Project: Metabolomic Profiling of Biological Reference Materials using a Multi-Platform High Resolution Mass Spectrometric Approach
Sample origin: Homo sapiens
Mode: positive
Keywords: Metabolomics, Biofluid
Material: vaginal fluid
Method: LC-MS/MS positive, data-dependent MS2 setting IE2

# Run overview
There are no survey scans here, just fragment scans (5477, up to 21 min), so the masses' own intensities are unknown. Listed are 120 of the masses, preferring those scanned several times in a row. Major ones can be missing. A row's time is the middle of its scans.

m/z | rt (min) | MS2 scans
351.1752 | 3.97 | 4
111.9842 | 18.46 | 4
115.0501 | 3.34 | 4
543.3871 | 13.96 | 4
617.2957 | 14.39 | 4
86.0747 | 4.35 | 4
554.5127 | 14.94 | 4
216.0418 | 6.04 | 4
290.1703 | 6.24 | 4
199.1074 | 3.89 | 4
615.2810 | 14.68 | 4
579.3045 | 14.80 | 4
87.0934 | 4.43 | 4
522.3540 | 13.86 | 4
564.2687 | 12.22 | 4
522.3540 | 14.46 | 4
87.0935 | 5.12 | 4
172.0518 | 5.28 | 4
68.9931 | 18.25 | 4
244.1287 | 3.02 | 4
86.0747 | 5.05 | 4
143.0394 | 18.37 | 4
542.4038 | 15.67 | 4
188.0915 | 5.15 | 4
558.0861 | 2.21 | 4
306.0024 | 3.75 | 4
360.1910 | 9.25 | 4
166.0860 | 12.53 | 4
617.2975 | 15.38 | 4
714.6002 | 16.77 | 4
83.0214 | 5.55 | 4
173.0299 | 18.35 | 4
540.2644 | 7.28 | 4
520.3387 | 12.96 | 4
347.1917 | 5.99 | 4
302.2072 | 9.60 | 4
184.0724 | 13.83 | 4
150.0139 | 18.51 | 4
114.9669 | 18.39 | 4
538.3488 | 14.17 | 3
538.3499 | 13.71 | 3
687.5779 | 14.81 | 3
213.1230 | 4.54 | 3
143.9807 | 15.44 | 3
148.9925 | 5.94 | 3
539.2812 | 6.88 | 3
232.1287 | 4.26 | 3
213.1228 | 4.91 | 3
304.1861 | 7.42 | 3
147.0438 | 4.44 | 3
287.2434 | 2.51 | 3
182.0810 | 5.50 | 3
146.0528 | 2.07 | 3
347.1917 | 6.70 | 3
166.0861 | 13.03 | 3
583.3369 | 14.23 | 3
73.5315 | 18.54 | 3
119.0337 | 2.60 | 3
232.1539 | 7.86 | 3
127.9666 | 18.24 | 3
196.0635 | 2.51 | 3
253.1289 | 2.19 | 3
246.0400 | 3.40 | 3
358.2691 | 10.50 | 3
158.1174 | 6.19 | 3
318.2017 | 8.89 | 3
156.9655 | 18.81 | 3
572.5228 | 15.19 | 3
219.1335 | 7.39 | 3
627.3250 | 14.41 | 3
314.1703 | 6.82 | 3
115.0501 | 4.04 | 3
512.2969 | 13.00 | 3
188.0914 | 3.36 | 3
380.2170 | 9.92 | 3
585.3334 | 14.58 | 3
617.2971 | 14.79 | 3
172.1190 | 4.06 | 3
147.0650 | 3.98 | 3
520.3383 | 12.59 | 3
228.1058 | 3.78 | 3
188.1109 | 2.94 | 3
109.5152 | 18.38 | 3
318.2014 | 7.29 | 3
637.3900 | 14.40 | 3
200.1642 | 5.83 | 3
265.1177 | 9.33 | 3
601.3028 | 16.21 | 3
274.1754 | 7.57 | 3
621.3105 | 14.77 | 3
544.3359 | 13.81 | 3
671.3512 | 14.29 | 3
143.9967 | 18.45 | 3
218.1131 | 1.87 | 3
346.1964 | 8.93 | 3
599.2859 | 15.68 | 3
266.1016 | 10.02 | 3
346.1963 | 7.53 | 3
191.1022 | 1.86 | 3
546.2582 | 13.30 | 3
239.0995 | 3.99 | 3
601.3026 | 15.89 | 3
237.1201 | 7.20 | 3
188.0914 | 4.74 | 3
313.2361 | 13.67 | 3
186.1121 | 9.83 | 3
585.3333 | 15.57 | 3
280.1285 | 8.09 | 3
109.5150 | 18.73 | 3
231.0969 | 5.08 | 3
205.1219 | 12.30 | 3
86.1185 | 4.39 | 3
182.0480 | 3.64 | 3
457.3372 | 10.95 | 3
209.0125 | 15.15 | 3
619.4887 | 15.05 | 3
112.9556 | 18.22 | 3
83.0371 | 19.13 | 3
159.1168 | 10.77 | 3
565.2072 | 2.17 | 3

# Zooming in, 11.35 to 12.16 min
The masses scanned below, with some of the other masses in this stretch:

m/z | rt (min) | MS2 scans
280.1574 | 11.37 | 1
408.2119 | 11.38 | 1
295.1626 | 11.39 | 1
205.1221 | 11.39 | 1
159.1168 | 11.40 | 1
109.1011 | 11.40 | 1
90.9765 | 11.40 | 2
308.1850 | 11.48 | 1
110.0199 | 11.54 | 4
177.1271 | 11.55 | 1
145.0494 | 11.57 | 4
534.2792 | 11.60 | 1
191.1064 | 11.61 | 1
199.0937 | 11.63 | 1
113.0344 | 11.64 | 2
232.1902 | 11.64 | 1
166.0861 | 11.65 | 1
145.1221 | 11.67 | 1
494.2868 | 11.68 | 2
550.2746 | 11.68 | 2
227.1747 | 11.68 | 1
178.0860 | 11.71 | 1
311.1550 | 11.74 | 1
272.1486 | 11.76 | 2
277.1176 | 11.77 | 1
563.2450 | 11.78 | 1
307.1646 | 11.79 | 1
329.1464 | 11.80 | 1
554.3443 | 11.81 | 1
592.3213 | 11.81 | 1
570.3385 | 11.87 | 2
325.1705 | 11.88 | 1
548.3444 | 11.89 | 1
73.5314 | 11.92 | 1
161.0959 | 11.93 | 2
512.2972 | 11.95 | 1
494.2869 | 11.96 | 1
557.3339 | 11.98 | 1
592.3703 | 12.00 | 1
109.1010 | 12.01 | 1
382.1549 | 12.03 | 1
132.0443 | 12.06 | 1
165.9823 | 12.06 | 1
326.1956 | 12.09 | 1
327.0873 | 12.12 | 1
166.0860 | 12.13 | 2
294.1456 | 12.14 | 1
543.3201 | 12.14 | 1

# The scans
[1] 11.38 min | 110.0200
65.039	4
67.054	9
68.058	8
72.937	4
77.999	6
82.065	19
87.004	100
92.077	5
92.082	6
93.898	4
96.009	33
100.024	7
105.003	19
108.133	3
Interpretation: Likely inorganic or metal-containing ion. A better scan would help confirm this.

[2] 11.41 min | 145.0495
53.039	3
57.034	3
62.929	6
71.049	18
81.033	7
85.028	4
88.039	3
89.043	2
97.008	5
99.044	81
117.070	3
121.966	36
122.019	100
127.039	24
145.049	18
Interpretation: The ion is C6H9O4+. A better scan would help confirm this.

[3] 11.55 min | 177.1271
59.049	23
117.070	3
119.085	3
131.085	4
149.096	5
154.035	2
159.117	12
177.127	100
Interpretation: The ion is C12H17O+.
Peak formulas, by exact mass: 59.049: C3H7O+ | 117.070: C9H9+ | 119.085: C9H11+ | 131.085: C10H11+ | 149.096: C10H13O+ | 159.117: C12H15+ | 177.127: C12H17O+ (precursor)

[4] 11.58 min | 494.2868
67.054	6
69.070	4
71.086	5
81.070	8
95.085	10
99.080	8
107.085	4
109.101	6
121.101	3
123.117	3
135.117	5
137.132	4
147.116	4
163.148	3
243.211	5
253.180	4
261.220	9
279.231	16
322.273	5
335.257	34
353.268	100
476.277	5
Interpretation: The ion is C23H45NO8P+. Class: Glycerophospholipids.
Peak formulas, by exact mass: 67.054: C5H7+ | 71.086: C5H11+ | 81.070: C6H9+ | 95.085: C7H11+ | 99.080: C6H11O+ | 109.101: C8H13+ | 135.117: C10H15+ | 243.211: C18H27+ | 253.180: C15H25O3+ | 261.220: C18H29O+ | 279.231: C18H31O2+ | 322.273: C20H36NO2+ | 335.257: C21H35O3+ | 353.268: C21H37O4+ | 476.277: C23H43NO7P+

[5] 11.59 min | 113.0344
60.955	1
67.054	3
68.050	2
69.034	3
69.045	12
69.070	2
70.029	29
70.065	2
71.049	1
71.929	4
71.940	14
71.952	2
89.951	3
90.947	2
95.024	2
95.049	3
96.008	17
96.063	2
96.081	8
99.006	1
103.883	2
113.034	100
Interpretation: Tentatively Uracil, O=c1cc[nH]c(=O)[nH]1 (C4H4N2O2, [M+H]+).
Chance of each structure for C4H4N2O2 [M+H]+: 0.63 Uracil, O=c1cc[nH]c(=O)[nH]1 | 0.37 not listed
Peak formulas, by exact mass: 69.045: C3H5N2+ | 70.029: C3H4NO+ | 95.024: C4H3N2O+ | 96.008: C4H2NO2+ | 113.034: C4H5N2O2+ (precursor)

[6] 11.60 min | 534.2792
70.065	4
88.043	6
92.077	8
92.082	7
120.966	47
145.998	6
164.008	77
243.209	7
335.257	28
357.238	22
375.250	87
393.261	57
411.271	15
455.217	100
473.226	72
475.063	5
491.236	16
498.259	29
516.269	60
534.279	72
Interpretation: C23H46NNaO9P+; most likely C23H46NO9P as [M+Na]+. No structure assigned.
Peak formulas, by exact mass: 70.065: C4H8N+ | 145.998: C2H6NNaO3P+ | 164.008: C2H8NNaO4P+ | 335.257: C21H35O3+ | 393.261: C21H38NaO5+ | 411.271: C21H40NaO6+ | 473.226: C21H39NaO8P+ | 516.269: C23H44NNaO8P+ | 534.279: C23H46NNaO9P+ (precursor)

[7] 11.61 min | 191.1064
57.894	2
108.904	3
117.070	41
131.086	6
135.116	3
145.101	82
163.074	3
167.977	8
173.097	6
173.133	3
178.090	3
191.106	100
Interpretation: Likely Butylphthalide, CCCCC1OC(=O)c2ccccc21 (C12H14O2, [M+H]+).
Chance of each structure for C12H14O2 [M+H]+: 0.71 Butylphthalide, CCCCC1OC(=O)c2ccccc21 | 0.29 not listed
Peak formulas, by exact mass: 117.070: C9H9+ | 131.086: C10H11+ | 145.101: C11H13+ | 173.097: C12H13O+ | 191.106: C12H15O2+ (precursor)

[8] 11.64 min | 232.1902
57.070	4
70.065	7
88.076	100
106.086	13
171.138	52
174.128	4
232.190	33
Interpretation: C12H26NO3+; most likely C12H25NO3 as [M+H]+. No structure assigned. Class: Fatty Acyls.
Chance of each structure for C12H25NO3 [M+H]+: 0.41 N,N-bis(2-hydroxyethyl)octanamide, CCCCCCCC(=O)N(CCO)CCO | 0.20 2-(2-hydroxyethylamino)ethyl octanoate, CCCCCCCC(=O)OCCNCCO | 0.39 not listed
Peak formulas, by exact mass: 70.065: C4H8N+ | 88.076: C4H10NO+ | 106.086: C4H12NO2+ | 171.138: C10H19O2+ | 232.190: C12H26NO3+ (precursor)

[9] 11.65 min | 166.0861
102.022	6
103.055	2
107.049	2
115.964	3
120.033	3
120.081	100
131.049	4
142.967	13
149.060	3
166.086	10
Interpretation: The ion is C9H12NO2+.
Peak formulas, by exact mass: 120.081: C8H10N+ | 166.086: C9H12NO2+ (precursor)

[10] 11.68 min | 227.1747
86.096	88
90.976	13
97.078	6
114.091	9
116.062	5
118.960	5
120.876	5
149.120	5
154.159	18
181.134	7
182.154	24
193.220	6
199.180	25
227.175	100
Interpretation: C12H23N2O2+; most likely C12H22N2O2 as [M+H]+. No structure assigned. Class: Carboxylic acids and derivatives.
Chance of each structure for C12H22N2O2 [M+H]+: 0.51 Cyclo(L-leucyl-leucyl), CC(C)CC1NC(=O)C(CC(C)C)NC1=O | 0.04 Cyclo-(Leu-Ile), CCC(C)C1N=C(O)C(CC(C)C)N=C1O | 0.45 not listed
Peak formulas, by exact mass: 86.096: C5H12N+ | 114.091: C6H12NO+ | 154.159: C10H20N+ | 181.134: C10H17N2O+ | 182.154: C11H20NO+ | 199.180: C11H23N2O+ | 227.175: C12H23N2O2+ (precursor)

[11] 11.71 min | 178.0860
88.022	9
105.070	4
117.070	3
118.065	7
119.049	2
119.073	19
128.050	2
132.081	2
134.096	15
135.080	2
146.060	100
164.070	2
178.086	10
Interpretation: C10H12NO2+; most likely C10H11NO2 as [M+H]+. No structure assigned.
Chance of each structure for C10H11NO2 [M+H]+: 0.41 methyl 2,3-dihydroindole-1-carboxylate, COC(=O)N1CCc2ccccc21 | 0.03 4-methoxy-3,4-dihydro-2H-isoquinolin-1-one, COC1CNC(=O)c2ccccc21 | 0.56 not listed
Peak formulas, by exact mass: 105.070: C8H9+ | 118.065: C8H8N+ | 119.073: C8H9N+• | 134.096: C9H12N+ | 146.060: C9H8NO+ | 178.086: C10H12NO2+ (precursor)

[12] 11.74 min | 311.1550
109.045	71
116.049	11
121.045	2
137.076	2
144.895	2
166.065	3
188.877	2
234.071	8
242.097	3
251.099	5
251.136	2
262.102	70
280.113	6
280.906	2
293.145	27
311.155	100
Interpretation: C19H19FN2O, seen as [M+H]+; assigned to N-desmethyl-citalopram, CNCCCC1(c2ccc(F)cc2)OCc2cc(C#N)ccc21. Class: Benzene and substituted derivatives.
Chance of each structure for C19H19FN2O [M+H]+: 0.95 N-desmethyl-citalopram, CNCCCC1(c2ccc(F)cc2)OCc2cc(C#N)ccc21 | 0.05 not listed
Peak formulas, by exact mass: 109.045: C7H6F+ fluorobenzyl | 116.049: C8H6N+ | 234.071: C16H9FN+ | 262.102: C18H13FN+ | 280.113: C18H15FNO+ | 293.145: C19H18FN2+ | 311.155: C19H20FN2O+ (precursor)

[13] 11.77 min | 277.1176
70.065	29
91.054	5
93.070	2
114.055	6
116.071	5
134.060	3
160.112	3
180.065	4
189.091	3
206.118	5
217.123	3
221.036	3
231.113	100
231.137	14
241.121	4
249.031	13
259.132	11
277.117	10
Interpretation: C14H17N2O4+; most likely C14H16N2O4 as [M+H]+. No structure assigned.
Chance of each structure for C14H16N2O4 [M+H]+: 0.29 Cc1ccc(NC(=O)C(=O)N2CCCC2C(=O)O)cc1 | 0.03 O=C(NCc1ccccc1)C(=O)N1CCCC1C(=O)O (in silico) | 0.68 not listed
Peak formulas, by exact mass: 70.065: C4H8N+ | 91.054: C7H7+ | 114.055: C5H8NO2+ | 116.071: C5H10NO2+ | 180.065: C9H10NO3+ | 206.118: C12H16NO2+ | 231.113: C13H15N2O2+ | 277.117: C14H17N2O4+ (precursor)

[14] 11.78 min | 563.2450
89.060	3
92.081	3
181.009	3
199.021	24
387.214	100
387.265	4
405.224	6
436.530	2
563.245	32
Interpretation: C27H40NaO11+; most likely C27H40O11 as [M+Na]+. No structure assigned.
Chance of each structure for C27H40O11 [M+Na]+: 0.16 Tetrahydroaldosterone-3-glucuronide, CC12CCC(OC3OC(C(=O)O)C(O)C(O)C3O)CC1CCC1C2C2CC3(C(O)O2)C(C(=O)CO)CCC13 | 0.12 CC12CCC(O)CC1CCC1C2C(=O)CC2(C)C1CCC2(O)C(=O)COC1OC(C(=O)O)C(O)C(O)C1O | 0.72 not listed
Peak formulas, by exact mass: 199.021: C6H8NaO6+ | 387.214: C21H32NaO5+ | 405.224: C21H34NaO6+ | 563.245: C27H40NaO11+ (precursor)

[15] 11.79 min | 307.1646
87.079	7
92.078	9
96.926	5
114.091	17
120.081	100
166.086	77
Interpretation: C16H23N2O4+; most likely C16H22N2O4 as [M+H]+. No structure assigned. Class: Carboxylic acids and derivatives.
Peak formulas, by exact mass: 114.091: C6H12NO+ | 120.081: C8H10N+ | 166.086: C9H12NO2+

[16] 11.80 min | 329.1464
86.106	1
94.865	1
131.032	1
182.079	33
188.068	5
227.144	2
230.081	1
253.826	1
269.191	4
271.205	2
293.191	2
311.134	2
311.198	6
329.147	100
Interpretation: Comes out with scan 15, and the two masses fit one molecule, C16H22N2O4, as [M+H]+ there and [M+Na]+ here. The ion is then C16H22N2NaO4+.
Peak formulas, by exact mass: 182.079: C7H13NNaO3+ | 188.068: C9H11NNaO2+ | 230.081: C13H12NO3+ | 329.147: C16H22N2NaO4+ (precursor)

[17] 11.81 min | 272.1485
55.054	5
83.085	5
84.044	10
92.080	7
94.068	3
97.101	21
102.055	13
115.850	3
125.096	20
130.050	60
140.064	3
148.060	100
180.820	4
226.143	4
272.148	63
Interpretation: Level 3: related to the [M+H-H2O]+ ion of 3-hydroxylauroyl glutamic acid, CCCCCCCCCC(O)CC(=O)NC(CCC(=O)O)C(=O)O, with -C4H8 (-56.0626 Da). Ion formula C13H22NO5+. The link is tentative.
Peak formulas, by exact mass: 55.054: C4H7+ | 83.085: C6H11+ | 84.044: C4H6NO+ | 97.101: C7H13+ | 102.055: C4H8NO2+ | 125.096: C8H13O+ | 130.050: C5H8NO3+ | 148.060: C5H10NO4+ | 226.143: C12H20NO3+ | 272.148: C13H22NO5+ (precursor)

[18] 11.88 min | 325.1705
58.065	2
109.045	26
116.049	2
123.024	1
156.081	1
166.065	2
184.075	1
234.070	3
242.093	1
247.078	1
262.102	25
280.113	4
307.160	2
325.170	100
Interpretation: [M+H]+ of Citalopram (C20H21FN2O); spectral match. CN(C)CCCC1(c2ccc(F)cc2)OCc2cc(C#N)ccc21. (Benzenoids > Benzene and substituted derivatives).
Peak formulas, by exact mass: 58.065: C3H8N+ dimethyliminium | 109.045: C7H6F+ fluorobenzyl | 116.049: C8H6N+ | 166.065: C12H8N+ | 262.102: C18H13FN+ | 280.113: C18H15FNO+ | 307.160: C20H20FN2+ | 325.170: C20H22FN2O+ (precursor)

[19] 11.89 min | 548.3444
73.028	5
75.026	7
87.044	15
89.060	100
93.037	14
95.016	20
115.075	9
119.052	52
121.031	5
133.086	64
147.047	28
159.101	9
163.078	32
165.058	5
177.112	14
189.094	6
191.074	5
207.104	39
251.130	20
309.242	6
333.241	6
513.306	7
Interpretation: Low-mass fragments fit 159.101 C8H15O3+, 133.086 C6H13O3+, 115.075 C6H11O2+, 89.060 C4H9O2+, 87.044 C4H7O2+, 73.028 C3H5O2+. Commonly read as 133.086 (polyethylene glycol unit), 89.060 (polyethylene glycol unit), though other structures fit.

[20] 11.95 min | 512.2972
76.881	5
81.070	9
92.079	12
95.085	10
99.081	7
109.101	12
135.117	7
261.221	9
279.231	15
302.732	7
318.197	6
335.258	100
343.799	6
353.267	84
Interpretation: The ion is C23H47NO9P+. Class: Glycerophospholipids.
Peak formulas, by exact mass: 81.070: C6H9+ | 95.085: C7H11+ | 99.081: C6H11O+ | 109.101: C8H13+ | 135.117: C10H15+ | 261.221: C18H29O+ | 279.231: C18H31O2+ | 335.258: C21H35O3+ | 353.267: C21H37O4+

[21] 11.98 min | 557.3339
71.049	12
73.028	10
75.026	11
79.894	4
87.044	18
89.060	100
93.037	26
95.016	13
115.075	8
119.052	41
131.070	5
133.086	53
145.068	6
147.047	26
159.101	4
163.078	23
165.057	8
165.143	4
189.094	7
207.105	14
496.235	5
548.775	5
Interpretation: Low-mass fragments fit 133.086 C6H13O3+, 131.070 C6H11O3+, 115.075 C6H11O2+, 89.060 C4H9O2+, 87.044 C4H7O2+, 73.028 C3H5O2+, 71.049 C4H7O+. Commonly read as 133.086 (polyethylene glycol unit), 89.060 (polyethylene glycol unit), though other structures fit. Ranked ion formulas (unconfirmed): C26H53O10S+, score 0.10.

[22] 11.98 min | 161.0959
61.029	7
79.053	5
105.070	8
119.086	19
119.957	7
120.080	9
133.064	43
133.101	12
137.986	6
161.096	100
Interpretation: Mass differences fit CO to 133.101, C2H4 to 133.064, C2H2O to 119.086. Ranked ion formulas (unconfirmed): C11H13O+, score 0.87. If C11H13O+: assigned product ions: 133.101 C10H13+, 133.064 C9H9O+, 119.086 C9H11+, 105.070 C8H9+, 79.053 C6H7+.

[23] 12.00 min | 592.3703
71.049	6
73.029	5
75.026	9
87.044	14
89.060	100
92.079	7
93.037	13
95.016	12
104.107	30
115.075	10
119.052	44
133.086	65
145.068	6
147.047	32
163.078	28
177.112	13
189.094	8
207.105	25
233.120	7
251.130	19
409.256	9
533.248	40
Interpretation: Low-mass fragments fit 133.086 C6H13O3+, 115.075 C6H11O2+, 104.107 C5H14NO+, 89.060 C4H9O2+, 87.044 C4H7O2+, 73.029 C3H5O2+, 71.049 C4H7O+. Commonly read as 133.086 (polyethylene glycol unit), 104.107 (choline), 89.060 (polyethylene glycol unit), though other structures fit.

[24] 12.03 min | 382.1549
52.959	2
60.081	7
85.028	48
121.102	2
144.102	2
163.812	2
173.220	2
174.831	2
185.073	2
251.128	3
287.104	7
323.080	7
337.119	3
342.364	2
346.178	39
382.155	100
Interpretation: Mass differences fit HCl to 346.178. Low-mass fragments fit 144.102 C7H14NO2+, 121.102 C9H13+, 85.028 C4H5O2+, 60.081 C3H10N+. Commonly read as 85.028 (the acylcarnitine marker), though other structures fit.

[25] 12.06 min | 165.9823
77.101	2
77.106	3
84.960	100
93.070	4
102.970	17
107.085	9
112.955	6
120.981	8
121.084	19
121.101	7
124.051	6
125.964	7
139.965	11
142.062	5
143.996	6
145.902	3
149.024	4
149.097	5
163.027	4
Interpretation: Unknown.

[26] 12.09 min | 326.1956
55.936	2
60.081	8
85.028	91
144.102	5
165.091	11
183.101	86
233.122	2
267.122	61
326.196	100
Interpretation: Fragments are those of a acylcarnitine. Mass fits CAR 10:3;O, C17H27NO5, as [M+H]+.
Peak formulas, by exact mass: 60.081: C3H10N+ | 85.028: C4H5O2+ | 144.102: C7H14NO2+ | 165.091: C10H13O2+ | 183.101: C10H15O3+ | 267.122: C14H19O5+ | 326.196: C17H28NO5+ (precursor)

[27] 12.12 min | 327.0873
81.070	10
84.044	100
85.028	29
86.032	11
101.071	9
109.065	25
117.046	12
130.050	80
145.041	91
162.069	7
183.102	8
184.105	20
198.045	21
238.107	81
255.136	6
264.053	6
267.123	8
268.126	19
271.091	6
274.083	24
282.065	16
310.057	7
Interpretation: Mass differences fit CH3NO to 282.065, C5H7NO3 to 198.045. Low-mass fragments fit 130.050 C5H8NO3+, 109.065 C7H9O+, 101.071 C4H9N2O+, 85.028 C4H5O2+, 84.044 C4H6NO+, 81.070 C6H9+. Commonly read as 84.044 (glutamate or glutamine fragment), though other structures fit.

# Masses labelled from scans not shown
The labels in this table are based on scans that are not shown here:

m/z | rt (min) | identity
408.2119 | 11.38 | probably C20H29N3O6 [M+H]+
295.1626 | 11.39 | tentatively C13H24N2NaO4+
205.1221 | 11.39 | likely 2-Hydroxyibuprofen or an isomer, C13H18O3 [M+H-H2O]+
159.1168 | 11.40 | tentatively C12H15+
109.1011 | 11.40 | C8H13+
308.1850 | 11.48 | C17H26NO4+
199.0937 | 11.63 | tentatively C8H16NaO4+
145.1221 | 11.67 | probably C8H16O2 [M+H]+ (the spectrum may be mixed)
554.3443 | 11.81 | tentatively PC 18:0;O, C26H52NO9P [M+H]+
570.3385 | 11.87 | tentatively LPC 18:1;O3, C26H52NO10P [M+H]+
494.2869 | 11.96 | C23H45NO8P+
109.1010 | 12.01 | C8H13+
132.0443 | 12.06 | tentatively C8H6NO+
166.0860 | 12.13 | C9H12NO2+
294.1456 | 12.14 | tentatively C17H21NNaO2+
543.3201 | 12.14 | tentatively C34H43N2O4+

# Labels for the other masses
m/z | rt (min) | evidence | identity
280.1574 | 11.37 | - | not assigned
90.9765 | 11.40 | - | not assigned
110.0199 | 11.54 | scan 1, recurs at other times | probably an inorganic or metal-containing ion (perhaps background, or a peak's tail)
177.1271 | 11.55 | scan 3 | C12H17O+
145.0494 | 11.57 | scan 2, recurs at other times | probably C6H9O4+ (perhaps background, or a peak's tail)
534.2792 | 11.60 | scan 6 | probably C23H46NO9P [M+Na]+
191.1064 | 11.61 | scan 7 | likely Butylphthalide, C12H14O2 [M+H]+
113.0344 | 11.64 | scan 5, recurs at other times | tentatively Uracil, C4H4N2O2 [M+H]+ (perhaps background, or a peak's tail)
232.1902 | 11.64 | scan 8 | probably C12H25NO3 [M+H]+
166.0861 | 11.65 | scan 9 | C9H12NO2+
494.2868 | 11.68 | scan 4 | C23H45NO8P+
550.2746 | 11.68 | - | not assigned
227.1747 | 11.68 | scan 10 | probably C12H22N2O2 [M+H]+
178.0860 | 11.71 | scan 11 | probably C10H11NO2 [M+H]+
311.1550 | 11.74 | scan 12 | N-desmethyl-citalopram, C19H19FN2O [M+H]+
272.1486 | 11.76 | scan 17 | C13H22NO5+
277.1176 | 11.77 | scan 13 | probably C14H16N2O4 [M+H]+
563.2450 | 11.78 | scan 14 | probably C27H40O11 [M+Na]+
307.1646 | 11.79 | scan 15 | probably C16H22N2O4 [M+H]+
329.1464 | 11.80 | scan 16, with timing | probably [M+Na]+ of the molecule that gives 307.1646 (C16H22N2O4)
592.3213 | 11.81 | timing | probably [M+Na]+ of the molecule that gives 570.3385 (tentatively LPC 18:1;O3)
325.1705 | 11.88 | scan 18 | putatively Citalopram, C20H21FN2O [M+H]+
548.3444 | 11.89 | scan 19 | not assigned
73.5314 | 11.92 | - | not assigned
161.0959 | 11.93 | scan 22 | not assigned
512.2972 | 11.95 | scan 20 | C23H47NO9P+
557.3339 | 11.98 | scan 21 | not assigned
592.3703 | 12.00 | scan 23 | not assigned
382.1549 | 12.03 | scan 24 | not assigned
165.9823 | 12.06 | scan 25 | not assigned
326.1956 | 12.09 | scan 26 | CAR 10:3;O, C17H27NO5 [M+H]+
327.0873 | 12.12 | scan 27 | not assigned

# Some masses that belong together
- At 11.79 min, 2 masses probably come from one molecule, C16H22N2O4: 307.1646 [M+H]+ and 329.1464 [M+Na]+.
- At 11.87 min, 2 masses probably come from one molecule, tentatively LPC 18:1;O3 (C26H52NO10P): 570.3385 [M+H]+ and 592.3213 [M+Na]+.